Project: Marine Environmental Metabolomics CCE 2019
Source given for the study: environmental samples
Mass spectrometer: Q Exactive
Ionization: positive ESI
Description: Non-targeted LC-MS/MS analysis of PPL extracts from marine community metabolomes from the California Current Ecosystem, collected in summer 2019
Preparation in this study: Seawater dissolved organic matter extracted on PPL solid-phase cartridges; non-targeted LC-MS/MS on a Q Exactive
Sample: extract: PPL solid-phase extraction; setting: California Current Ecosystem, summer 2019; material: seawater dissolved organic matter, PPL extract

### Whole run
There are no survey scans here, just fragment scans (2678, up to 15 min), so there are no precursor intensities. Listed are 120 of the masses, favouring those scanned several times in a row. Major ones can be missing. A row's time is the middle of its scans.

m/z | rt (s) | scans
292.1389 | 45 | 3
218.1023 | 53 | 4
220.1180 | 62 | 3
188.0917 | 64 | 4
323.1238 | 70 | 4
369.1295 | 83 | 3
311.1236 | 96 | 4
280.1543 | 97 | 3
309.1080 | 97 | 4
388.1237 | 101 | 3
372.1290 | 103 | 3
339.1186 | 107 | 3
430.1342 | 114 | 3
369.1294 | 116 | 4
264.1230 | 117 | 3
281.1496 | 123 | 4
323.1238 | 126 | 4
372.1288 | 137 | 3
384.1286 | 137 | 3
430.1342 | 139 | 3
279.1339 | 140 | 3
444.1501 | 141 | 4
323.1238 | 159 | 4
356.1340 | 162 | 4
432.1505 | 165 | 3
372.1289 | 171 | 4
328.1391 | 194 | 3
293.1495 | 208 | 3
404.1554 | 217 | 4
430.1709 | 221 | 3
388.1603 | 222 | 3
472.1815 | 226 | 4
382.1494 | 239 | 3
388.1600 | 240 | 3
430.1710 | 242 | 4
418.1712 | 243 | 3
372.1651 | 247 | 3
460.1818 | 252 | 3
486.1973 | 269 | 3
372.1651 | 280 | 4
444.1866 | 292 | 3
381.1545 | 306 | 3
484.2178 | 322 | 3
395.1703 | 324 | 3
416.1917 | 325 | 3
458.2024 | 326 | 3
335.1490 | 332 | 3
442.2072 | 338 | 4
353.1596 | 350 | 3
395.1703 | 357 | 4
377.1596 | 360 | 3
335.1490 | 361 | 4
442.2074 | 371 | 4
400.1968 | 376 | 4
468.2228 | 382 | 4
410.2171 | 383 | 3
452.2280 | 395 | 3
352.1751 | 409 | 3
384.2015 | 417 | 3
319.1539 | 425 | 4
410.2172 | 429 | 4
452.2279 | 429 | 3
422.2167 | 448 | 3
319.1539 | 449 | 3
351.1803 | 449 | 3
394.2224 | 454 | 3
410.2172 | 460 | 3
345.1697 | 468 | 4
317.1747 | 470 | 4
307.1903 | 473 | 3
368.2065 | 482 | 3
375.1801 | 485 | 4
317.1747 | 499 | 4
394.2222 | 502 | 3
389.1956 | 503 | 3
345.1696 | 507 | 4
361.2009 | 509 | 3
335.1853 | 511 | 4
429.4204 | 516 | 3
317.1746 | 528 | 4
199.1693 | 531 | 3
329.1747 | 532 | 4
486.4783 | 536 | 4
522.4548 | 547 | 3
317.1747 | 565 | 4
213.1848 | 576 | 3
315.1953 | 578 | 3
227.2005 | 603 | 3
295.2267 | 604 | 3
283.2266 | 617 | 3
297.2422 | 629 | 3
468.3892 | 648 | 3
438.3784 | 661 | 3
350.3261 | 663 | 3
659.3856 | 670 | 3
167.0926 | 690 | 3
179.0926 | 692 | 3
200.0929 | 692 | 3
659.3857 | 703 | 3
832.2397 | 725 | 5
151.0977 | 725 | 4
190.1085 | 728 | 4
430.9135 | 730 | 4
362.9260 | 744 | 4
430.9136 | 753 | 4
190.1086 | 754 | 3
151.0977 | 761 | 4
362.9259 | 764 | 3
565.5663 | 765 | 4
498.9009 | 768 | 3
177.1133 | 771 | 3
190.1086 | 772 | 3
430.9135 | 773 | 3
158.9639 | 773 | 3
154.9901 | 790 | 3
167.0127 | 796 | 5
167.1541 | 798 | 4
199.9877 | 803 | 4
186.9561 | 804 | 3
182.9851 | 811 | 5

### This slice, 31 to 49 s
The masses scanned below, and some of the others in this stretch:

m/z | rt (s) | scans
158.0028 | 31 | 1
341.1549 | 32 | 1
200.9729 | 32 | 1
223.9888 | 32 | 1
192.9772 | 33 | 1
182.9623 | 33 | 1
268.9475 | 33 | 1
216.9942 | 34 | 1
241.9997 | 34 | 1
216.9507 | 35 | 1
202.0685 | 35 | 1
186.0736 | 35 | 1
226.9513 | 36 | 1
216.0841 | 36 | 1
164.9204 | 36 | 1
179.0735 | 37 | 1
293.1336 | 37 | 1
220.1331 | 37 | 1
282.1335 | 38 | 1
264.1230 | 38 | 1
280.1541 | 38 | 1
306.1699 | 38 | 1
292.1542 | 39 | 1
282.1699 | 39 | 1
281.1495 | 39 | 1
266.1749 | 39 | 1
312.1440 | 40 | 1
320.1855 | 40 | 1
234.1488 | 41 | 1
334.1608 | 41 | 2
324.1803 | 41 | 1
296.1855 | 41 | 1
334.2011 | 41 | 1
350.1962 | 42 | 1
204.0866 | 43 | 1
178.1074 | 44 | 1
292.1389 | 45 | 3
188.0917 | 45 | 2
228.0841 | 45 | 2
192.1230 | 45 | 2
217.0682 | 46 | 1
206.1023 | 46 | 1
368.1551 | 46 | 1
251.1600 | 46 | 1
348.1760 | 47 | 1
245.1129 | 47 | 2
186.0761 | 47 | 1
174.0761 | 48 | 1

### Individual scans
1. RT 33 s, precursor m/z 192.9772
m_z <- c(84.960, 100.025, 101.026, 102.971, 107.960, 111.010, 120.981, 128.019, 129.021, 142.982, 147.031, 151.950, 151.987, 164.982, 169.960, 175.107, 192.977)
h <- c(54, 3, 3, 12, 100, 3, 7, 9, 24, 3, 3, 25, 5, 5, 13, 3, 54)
Likely calcium adduct ion: CaC3H4N3O3Na+.

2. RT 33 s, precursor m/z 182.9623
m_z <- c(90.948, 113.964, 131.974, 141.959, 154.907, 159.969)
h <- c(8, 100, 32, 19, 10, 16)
Likely inorganic or metal-containing ion.

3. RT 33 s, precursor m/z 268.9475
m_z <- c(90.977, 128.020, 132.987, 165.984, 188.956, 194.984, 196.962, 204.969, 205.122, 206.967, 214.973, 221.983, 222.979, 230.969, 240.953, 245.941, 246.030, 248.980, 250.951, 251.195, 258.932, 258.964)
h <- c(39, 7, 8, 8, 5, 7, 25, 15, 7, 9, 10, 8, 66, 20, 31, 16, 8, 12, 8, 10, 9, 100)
Likely inorganic or metal-containing ion.

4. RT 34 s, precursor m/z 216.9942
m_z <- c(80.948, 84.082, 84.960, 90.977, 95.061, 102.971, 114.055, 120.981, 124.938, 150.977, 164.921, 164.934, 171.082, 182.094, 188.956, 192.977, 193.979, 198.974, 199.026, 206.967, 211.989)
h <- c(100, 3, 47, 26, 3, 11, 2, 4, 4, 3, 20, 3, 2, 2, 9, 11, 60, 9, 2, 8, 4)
Likely inorganic or metal-containing ion.

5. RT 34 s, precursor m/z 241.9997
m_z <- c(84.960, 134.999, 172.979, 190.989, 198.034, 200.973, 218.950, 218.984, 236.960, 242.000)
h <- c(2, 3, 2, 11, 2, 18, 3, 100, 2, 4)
Likely inorganic or metal-containing ion.

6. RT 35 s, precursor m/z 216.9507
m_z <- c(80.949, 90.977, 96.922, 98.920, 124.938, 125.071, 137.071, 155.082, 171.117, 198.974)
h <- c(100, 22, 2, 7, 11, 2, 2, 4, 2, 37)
Likely inorganic or metal-containing ion.

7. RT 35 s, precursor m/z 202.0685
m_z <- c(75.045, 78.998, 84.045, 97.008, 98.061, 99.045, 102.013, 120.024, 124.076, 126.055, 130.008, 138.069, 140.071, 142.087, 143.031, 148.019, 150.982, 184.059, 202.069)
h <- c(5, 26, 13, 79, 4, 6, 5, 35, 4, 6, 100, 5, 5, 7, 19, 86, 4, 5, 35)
The ion is C6H13NNaO5+. A better scan would help confirm this. Some main peaks are unassigned, so the spectrum may be mixed.

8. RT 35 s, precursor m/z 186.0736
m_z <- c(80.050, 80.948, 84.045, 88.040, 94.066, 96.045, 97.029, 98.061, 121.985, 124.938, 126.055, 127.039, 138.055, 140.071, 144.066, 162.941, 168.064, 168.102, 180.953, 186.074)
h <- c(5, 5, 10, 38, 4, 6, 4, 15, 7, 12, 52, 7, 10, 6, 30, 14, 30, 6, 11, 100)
Likely formula C6H13NO4 ([M+Na]+, ion C6H13NNaO4+). This ion alone may not settle the call.
Peaks:
- 80.050 C5H6N+
- 84.045 C4H6NO+
- 88.040 C3H6NO2+
- 94.066 C6H8N+
- 96.045 C5H6NO+
- 97.029 C5H5O2+
- 98.061 C5H8NO+
- 126.055 C6H8NO2+
- 127.039 C6H7O3+
- 144.066 C6H10NO3+
- 168.064 C6H11NNaO3+
- 186.074 C6H13NNaO4+ precursor

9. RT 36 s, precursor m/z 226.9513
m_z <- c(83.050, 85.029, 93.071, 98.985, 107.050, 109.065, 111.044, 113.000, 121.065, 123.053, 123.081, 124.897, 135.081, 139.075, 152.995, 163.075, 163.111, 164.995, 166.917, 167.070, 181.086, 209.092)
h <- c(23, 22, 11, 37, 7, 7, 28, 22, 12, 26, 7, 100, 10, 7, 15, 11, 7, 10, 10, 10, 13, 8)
Likely salt cluster ion. A better scan would help confirm this.

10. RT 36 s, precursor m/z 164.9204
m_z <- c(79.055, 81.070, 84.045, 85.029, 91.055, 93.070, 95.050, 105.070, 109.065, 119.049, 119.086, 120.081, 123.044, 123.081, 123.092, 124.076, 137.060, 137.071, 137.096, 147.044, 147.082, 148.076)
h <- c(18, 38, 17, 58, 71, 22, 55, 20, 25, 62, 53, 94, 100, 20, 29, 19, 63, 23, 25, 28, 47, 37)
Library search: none. No confident formula.

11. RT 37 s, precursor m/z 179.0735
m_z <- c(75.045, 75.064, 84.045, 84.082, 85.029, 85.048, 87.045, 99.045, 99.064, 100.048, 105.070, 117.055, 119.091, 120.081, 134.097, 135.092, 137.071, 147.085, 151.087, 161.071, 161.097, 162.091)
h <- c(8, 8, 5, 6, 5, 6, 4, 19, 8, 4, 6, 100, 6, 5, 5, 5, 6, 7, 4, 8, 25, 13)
Tentative composition C7H15O3S+.
Peaks:
- 75.045 C3H7O2+
- 85.029 C4H5O2+
- 87.045 C4H7O2+
- 99.045 C5H7O2+
- 117.055 C5H9O3+
Structure candidates for C7H15O3S [M]+, most likely first:
- (4-carboxy-3-hydroxybutyl)-dimethylsulfanium, C[S+](C)CCC(O)CC(=O)O (0.06)
- COC(=O)CC(O)C[S+](C)C (in silico) (0.06)
- other (0.88)

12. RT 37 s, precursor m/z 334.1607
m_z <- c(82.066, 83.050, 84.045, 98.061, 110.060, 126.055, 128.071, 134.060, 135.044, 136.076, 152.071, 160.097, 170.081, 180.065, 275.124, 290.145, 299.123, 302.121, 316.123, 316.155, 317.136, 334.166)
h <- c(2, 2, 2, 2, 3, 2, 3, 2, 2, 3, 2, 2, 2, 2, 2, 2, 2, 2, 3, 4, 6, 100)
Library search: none. No confident formula. Precursor loses NH3 to 317.136. Low-mass fragments fit 170.081 C8H12NO3+, 160.097 C7H14NO3+, 136.076 C8H10NO+, 134.060 C8H8NO+, 128.071 C6H10NO2+, 126.055 C6H8NO2+, 110.060 C6H8NO+, 98.061 C5H8NO+, 84.045 C4H6NO+, 83.050 C5H7O+, 82.066 C5H8N+. Commonly read as 136.076 (tyrosine immonium), 84.045 (glutamate or glutamine fragment), though other structures fit.

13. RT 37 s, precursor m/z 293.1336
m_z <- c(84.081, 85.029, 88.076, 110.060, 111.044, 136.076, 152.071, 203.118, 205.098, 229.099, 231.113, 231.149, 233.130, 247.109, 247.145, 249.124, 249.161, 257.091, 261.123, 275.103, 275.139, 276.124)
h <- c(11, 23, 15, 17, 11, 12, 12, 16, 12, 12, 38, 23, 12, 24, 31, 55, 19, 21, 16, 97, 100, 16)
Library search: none. No confident formula. Low-mass fragments fit 152.071 C8H10NO2+, 111.044 C6H7O2+, 110.060 C6H8NO+, 88.076 C4H10NO+, 85.029 C4H5O2+, 84.081 C5H10N+.

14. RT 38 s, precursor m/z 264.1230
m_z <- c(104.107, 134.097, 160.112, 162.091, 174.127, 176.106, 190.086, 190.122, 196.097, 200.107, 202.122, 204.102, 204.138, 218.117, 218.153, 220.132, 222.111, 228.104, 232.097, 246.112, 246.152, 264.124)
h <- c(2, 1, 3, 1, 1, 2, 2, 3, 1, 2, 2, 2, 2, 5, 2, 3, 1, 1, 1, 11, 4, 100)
The ion is C14H18NO4+.

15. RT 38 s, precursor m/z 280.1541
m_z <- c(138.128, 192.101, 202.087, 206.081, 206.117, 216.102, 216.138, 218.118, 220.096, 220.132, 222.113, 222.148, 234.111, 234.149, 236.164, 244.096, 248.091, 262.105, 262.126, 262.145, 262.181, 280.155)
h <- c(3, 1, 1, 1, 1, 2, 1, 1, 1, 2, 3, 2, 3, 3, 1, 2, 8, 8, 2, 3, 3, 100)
Tentative composition C15H22NO4+. A better scan would help confirm this.

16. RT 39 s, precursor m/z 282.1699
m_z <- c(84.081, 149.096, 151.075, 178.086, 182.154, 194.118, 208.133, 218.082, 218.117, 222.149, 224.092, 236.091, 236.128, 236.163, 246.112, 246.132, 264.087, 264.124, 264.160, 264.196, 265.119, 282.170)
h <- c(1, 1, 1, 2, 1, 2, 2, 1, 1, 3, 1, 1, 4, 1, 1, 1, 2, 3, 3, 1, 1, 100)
Likely formula C15H23NO4 ([M+H]+, ion C15H24NO4+).
Peaks:
- 84.081 C5H10N+
- 149.096 C10H13O+
- 151.075 C9H11O2+
- 178.086 C10H12NO2+
- 182.154 C11H20NO+
- 194.118 C11H16NO2+
- 208.133 C12H18NO2+
- 222.149 C13H20NO2+
- 224.092 C11H14NO4+
- 264.160 C15H22NO3+
- 282.170 C15H24NO4+ precursor

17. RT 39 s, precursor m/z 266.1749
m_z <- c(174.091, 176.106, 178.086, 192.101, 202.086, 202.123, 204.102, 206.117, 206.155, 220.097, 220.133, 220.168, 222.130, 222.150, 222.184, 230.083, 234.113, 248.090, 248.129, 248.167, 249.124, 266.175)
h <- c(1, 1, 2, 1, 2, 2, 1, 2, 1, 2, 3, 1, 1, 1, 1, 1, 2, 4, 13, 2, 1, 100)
Tentative composition C15H24NO3+.

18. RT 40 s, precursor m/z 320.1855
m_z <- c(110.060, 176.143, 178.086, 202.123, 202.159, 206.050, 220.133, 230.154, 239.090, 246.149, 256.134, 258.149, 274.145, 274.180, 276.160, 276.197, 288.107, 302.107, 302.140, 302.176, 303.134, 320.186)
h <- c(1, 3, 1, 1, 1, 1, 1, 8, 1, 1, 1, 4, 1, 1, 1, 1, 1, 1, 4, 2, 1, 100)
Tentative composition C18H26NO4+.
Peaks:
- 110.060 C6H8NO+
- 176.143 C12H18N+
- 178.086 C10H12NO2+
- 202.123 C13H16NO+
- 230.154 C15H20NO+
- 246.149 C15H20NO2+
- 256.134 C16H18NO2+
- 274.145 C16H20NO3+
- 274.180 C17H24NO2+
- 276.160 C16H22NO3+
- 276.197 C17H26NO2+
- 302.176 C18H24NO3+
- 320.186 C18H26NO4+ precursor

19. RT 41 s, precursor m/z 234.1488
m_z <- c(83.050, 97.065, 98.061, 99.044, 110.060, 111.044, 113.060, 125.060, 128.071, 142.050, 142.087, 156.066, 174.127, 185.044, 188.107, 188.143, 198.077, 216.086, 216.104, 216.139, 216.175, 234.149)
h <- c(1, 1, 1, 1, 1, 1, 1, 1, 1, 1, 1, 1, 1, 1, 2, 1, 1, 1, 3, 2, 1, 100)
The ion is C14H20NO2+. A better scan would help confirm this.
Peaks:
- 83.050 C5H7O+
- 97.065 C6H9O+
- 98.061 C5H8NO+
- 99.044 C5H7O2+
- 110.060 C6H8NO+
- 111.044 C6H7O2+
- 113.060 C6H9O2+
- 125.060 C7H9O2+
- 128.071 C6H10NO2+
- 142.087 C7H12NO2+
- 188.107 C12H14NO+
- 188.143 C13H18N+
- 216.139 C14H18NO+
- 234.149 C14H20NO2+ precursor

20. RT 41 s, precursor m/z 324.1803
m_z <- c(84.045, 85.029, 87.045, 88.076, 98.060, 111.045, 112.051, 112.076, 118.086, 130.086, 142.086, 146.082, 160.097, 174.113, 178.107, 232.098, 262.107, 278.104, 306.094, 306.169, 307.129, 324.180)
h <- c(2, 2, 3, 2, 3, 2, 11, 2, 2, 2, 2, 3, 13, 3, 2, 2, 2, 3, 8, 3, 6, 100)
Tentative composition C17H26NO5+. A better scan would help confirm this.
Peaks:
- 84.045 C4H6NO+
- 85.029 C4H5O2+
- 87.045 C4H7O2+
- 88.076 C4H10NO+
- 98.060 C5H8NO+
- 111.045 C6H7O2+
- 112.076 C6H10NO+
- 118.086 C5H12NO2+
- 130.086 C6H12NO2+
- 142.086 C7H12NO2+
- 146.082 C6H12NO3+
- 160.097 C7H14NO3+
- 174.113 C8H16NO3+
- 178.107 C7H16NO4+
- 262.107 C14H16NO4+
- 324.180 C17H26NO5+ precursor

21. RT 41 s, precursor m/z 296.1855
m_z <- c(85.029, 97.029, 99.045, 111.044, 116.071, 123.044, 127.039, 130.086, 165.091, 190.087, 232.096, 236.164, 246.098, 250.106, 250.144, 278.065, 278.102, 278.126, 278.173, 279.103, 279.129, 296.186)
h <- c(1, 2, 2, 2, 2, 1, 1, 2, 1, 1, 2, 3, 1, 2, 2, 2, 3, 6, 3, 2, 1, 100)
Likely formula C16H25NO4 ([M+H]+, ion C16H26NO4+). A better scan would help confirm this.
Peaks:
- 85.029 C4H5O2+
- 97.029 C5H5O2+
- 99.045 C5H7O2+
- 111.044 C6H7O2+
- 116.071 C5H10NO2+
- 123.044 C7H7O2+
- 127.039 C6H7O3+
- 130.086 C6H12NO2+
- 165.091 C10H13O2+
- 250.144 C14H20NO3+
- 296.186 C16H26NO4+ precursor
Structure candidates for C16H25NO4 [M+H]+, most likely first:
- CCC(O)C1CCC2OC34CCCN1C2C3C(C)C(=O)O4 (0.12)
- other (0.88)

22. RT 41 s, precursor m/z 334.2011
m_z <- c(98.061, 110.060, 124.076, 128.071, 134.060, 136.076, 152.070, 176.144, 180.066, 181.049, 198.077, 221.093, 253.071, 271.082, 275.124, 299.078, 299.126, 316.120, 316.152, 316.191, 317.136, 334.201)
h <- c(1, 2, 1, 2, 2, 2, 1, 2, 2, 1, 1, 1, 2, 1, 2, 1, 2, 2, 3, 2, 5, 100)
The ion is C19H28NO4+. A better scan would help confirm this.

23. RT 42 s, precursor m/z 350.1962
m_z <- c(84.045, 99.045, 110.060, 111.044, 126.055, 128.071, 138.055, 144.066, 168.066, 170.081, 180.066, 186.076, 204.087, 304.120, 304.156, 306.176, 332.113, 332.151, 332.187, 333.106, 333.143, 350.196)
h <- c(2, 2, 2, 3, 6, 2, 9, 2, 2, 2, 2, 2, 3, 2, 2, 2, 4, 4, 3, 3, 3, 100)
Tentative composition C19H28NO5+. A better scan would help confirm this.
Peaks:
- 84.045 C4H6NO+
- 99.045 C5H7O2+
- 110.060 C6H8NO+
- 111.044 C6H7O2+
- 126.055 C6H8NO2+
- 128.071 C6H10NO2+
- 138.055 C7H8NO2+
- 144.066 C6H10NO3+
- 168.066 C8H10NO3+
- 170.081 C8H12NO3+
- 180.066 C9H10NO3+
- 186.076 C8H12NO4+
- 204.087 C8H14NO5+
- 304.156 C17H22NO4+
- 332.187 C19H26NO4+
- 350.196 C19H28NO5+ precursor
Structure candidates for C19H27NO5 [M+H]+, most likely first:
- COc1cc2c(cc1OC)C1CC(O)C(CC(C)C(=O)O)CN1CC2 (0.12)
- other (0.88)

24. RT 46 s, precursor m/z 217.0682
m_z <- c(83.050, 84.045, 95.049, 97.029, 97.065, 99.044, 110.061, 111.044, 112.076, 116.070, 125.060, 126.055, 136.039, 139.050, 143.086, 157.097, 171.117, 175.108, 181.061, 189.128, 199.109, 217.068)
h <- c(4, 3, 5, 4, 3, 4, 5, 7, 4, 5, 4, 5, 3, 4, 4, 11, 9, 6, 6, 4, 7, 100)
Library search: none. No confident formula. Low-mass fragments fit 143.086 C11H11+, 126.055 C6H8NO2+, 112.076 C6H10NO+, 110.061 C6H8NO+, 84.045 C4H6NO+. Commonly read as 84.045 (glutamate or glutamine fragment), though other structures fit.

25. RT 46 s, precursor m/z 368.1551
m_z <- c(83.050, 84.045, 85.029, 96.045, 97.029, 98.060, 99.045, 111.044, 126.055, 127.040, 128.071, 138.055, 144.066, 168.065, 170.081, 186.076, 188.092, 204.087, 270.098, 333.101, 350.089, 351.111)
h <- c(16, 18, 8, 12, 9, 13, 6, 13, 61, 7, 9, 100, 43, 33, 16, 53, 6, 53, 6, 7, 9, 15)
[M+H]+ of C14H25NO10; a weak lead is CC(=O)NC1C(OC2OC(C)C(O)C(O)C2O)OC(CO)C(O)C1O or something close to it.
Peaks:
- 83.050 C5H7O+
- 84.045 C4H6NO+
- 85.029 C4H5O2+
- 96.045 C5H6NO+
- 97.029 C5H5O2+
- 98.060 C5H8NO+
- 99.045 C5H7O2+
- 111.044 C6H7O2+
- 126.055 C6H8NO2+
- 127.040 C6H7O3+
- 128.071 C6H10NO2+
- 138.055 C7H8NO2+
- 144.066 C6H10NO3+
- 168.065 C8H10NO3+
- 170.081 C8H12NO3+
- 186.076 C8H12NO4+
- 188.092 C8H14NO4+
- 204.087 C8H14NO5+
- 270.098 C12H16NO6+

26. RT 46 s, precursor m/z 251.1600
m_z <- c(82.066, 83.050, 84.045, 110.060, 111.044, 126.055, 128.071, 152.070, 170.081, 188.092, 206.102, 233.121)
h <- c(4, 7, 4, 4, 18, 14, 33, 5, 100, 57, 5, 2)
Likely formula C10H19NO5 ([M+NH4]+, ion C10H23N2O5+).
Peaks:
- 83.050 C5H7O+
- 84.045 C4H6NO+
- 110.060 C6H8NO+
- 111.044 C6H7O2+
- 126.055 C6H8NO2+
- 128.071 C6H10NO2+
- 152.070 C8H10NO2+
- 170.081 C8H12NO3+
- 188.092 C8H14NO4+
- 206.102 C8H16NO5+

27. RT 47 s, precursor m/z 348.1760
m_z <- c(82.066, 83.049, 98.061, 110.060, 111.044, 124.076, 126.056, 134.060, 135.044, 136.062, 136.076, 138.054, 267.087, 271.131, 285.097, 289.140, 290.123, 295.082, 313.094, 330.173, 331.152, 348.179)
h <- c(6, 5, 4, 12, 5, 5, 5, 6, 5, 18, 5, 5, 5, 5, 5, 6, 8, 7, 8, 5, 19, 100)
Tentative composition C14H26N3O7+. A better scan would help confirm this.
Peaks:
- 82.066 C5H8N+
- 83.049 C5H7O+
- 98.061 C5H8NO+
- 110.060 C6H8NO+
- 111.044 C6H7O2+
- 124.076 C7H10NO+
- 126.056 C6H8NO2+
- 134.060 C8H8NO+
- 135.044 C8H7O2+
- 136.076 C8H10NO+
- 289.140 C12H21N2O6+
- 290.123 C12H20NO7+
- 331.152 C14H23N2O7+
- 348.179 C14H26N3O7+ precursor

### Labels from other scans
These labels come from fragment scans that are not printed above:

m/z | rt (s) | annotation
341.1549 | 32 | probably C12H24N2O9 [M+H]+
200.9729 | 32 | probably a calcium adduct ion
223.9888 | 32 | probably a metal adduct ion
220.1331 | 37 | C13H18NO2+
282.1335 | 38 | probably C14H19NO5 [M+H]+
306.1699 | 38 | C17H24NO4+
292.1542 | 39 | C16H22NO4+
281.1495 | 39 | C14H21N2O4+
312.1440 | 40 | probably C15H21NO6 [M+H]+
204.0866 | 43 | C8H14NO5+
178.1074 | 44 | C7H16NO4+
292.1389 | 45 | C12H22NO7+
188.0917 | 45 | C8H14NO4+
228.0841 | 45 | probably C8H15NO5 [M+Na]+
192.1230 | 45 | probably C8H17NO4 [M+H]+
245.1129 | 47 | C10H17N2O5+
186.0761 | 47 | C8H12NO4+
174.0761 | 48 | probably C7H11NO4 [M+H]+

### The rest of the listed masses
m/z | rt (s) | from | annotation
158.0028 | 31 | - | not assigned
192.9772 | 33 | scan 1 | probably a calcium adduct ion
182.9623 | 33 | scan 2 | probably an inorganic or metal-containing ion
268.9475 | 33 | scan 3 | probably an inorganic or metal-containing ion
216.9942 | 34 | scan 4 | probably an inorganic or metal-containing ion
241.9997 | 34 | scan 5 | probably an inorganic or metal-containing ion
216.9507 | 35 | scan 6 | probably an inorganic or metal-containing ion
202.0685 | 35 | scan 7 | probably C6H13NNaO5+ (the spectrum may be mixed)
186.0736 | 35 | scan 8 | probably C6H13NO4 [M+Na]+
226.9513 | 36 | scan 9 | probably a salt cluster ion
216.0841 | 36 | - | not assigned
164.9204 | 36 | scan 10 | not assigned
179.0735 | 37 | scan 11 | tentatively C7H15O3S+
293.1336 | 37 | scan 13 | not assigned
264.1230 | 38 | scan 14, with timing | probably [M+H-H2O]+ of the molecule that gives 282.1335 (C14H19NO5)
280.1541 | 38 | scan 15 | tentatively C15H22NO4+
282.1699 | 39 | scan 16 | probably C15H23NO4 [M+H]+
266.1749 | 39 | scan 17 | tentatively C15H24NO3+
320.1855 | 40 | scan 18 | tentatively C18H26NO4+
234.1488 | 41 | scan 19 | probably C14H20NO2+
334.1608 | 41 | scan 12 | not assigned
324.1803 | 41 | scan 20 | tentatively C17H26NO5+
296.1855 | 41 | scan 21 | probably C16H25NO4 [M+H]+
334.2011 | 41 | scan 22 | probably C19H28NO4+
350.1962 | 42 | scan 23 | tentatively C19H28NO5+
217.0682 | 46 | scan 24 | not assigned
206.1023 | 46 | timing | probably [M+H]+ of the molecule that gives 228.0841 (C8H15NO5)
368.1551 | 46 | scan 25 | tentatively CC(=O)NC1C(OC2OC(C)C(O)C(O)C2O)OC(CO)C(O)C1O or an isomer, C14H25NO10 [M+H]+
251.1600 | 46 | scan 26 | probably C10H19NO5 [M+NH4]+
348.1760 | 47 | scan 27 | tentatively C14H26N3O7+

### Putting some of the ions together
- At 38 s, 2 masses probably come from one molecule, C14H19NO5: 282.1335 [M+H]+ and 264.1230 [M+H-H2O]+.
- At 45 s, 2 masses probably come from one molecule, C8H15NO5: 228.0841 [M+Na]+ and 206.1023 [M+H]+.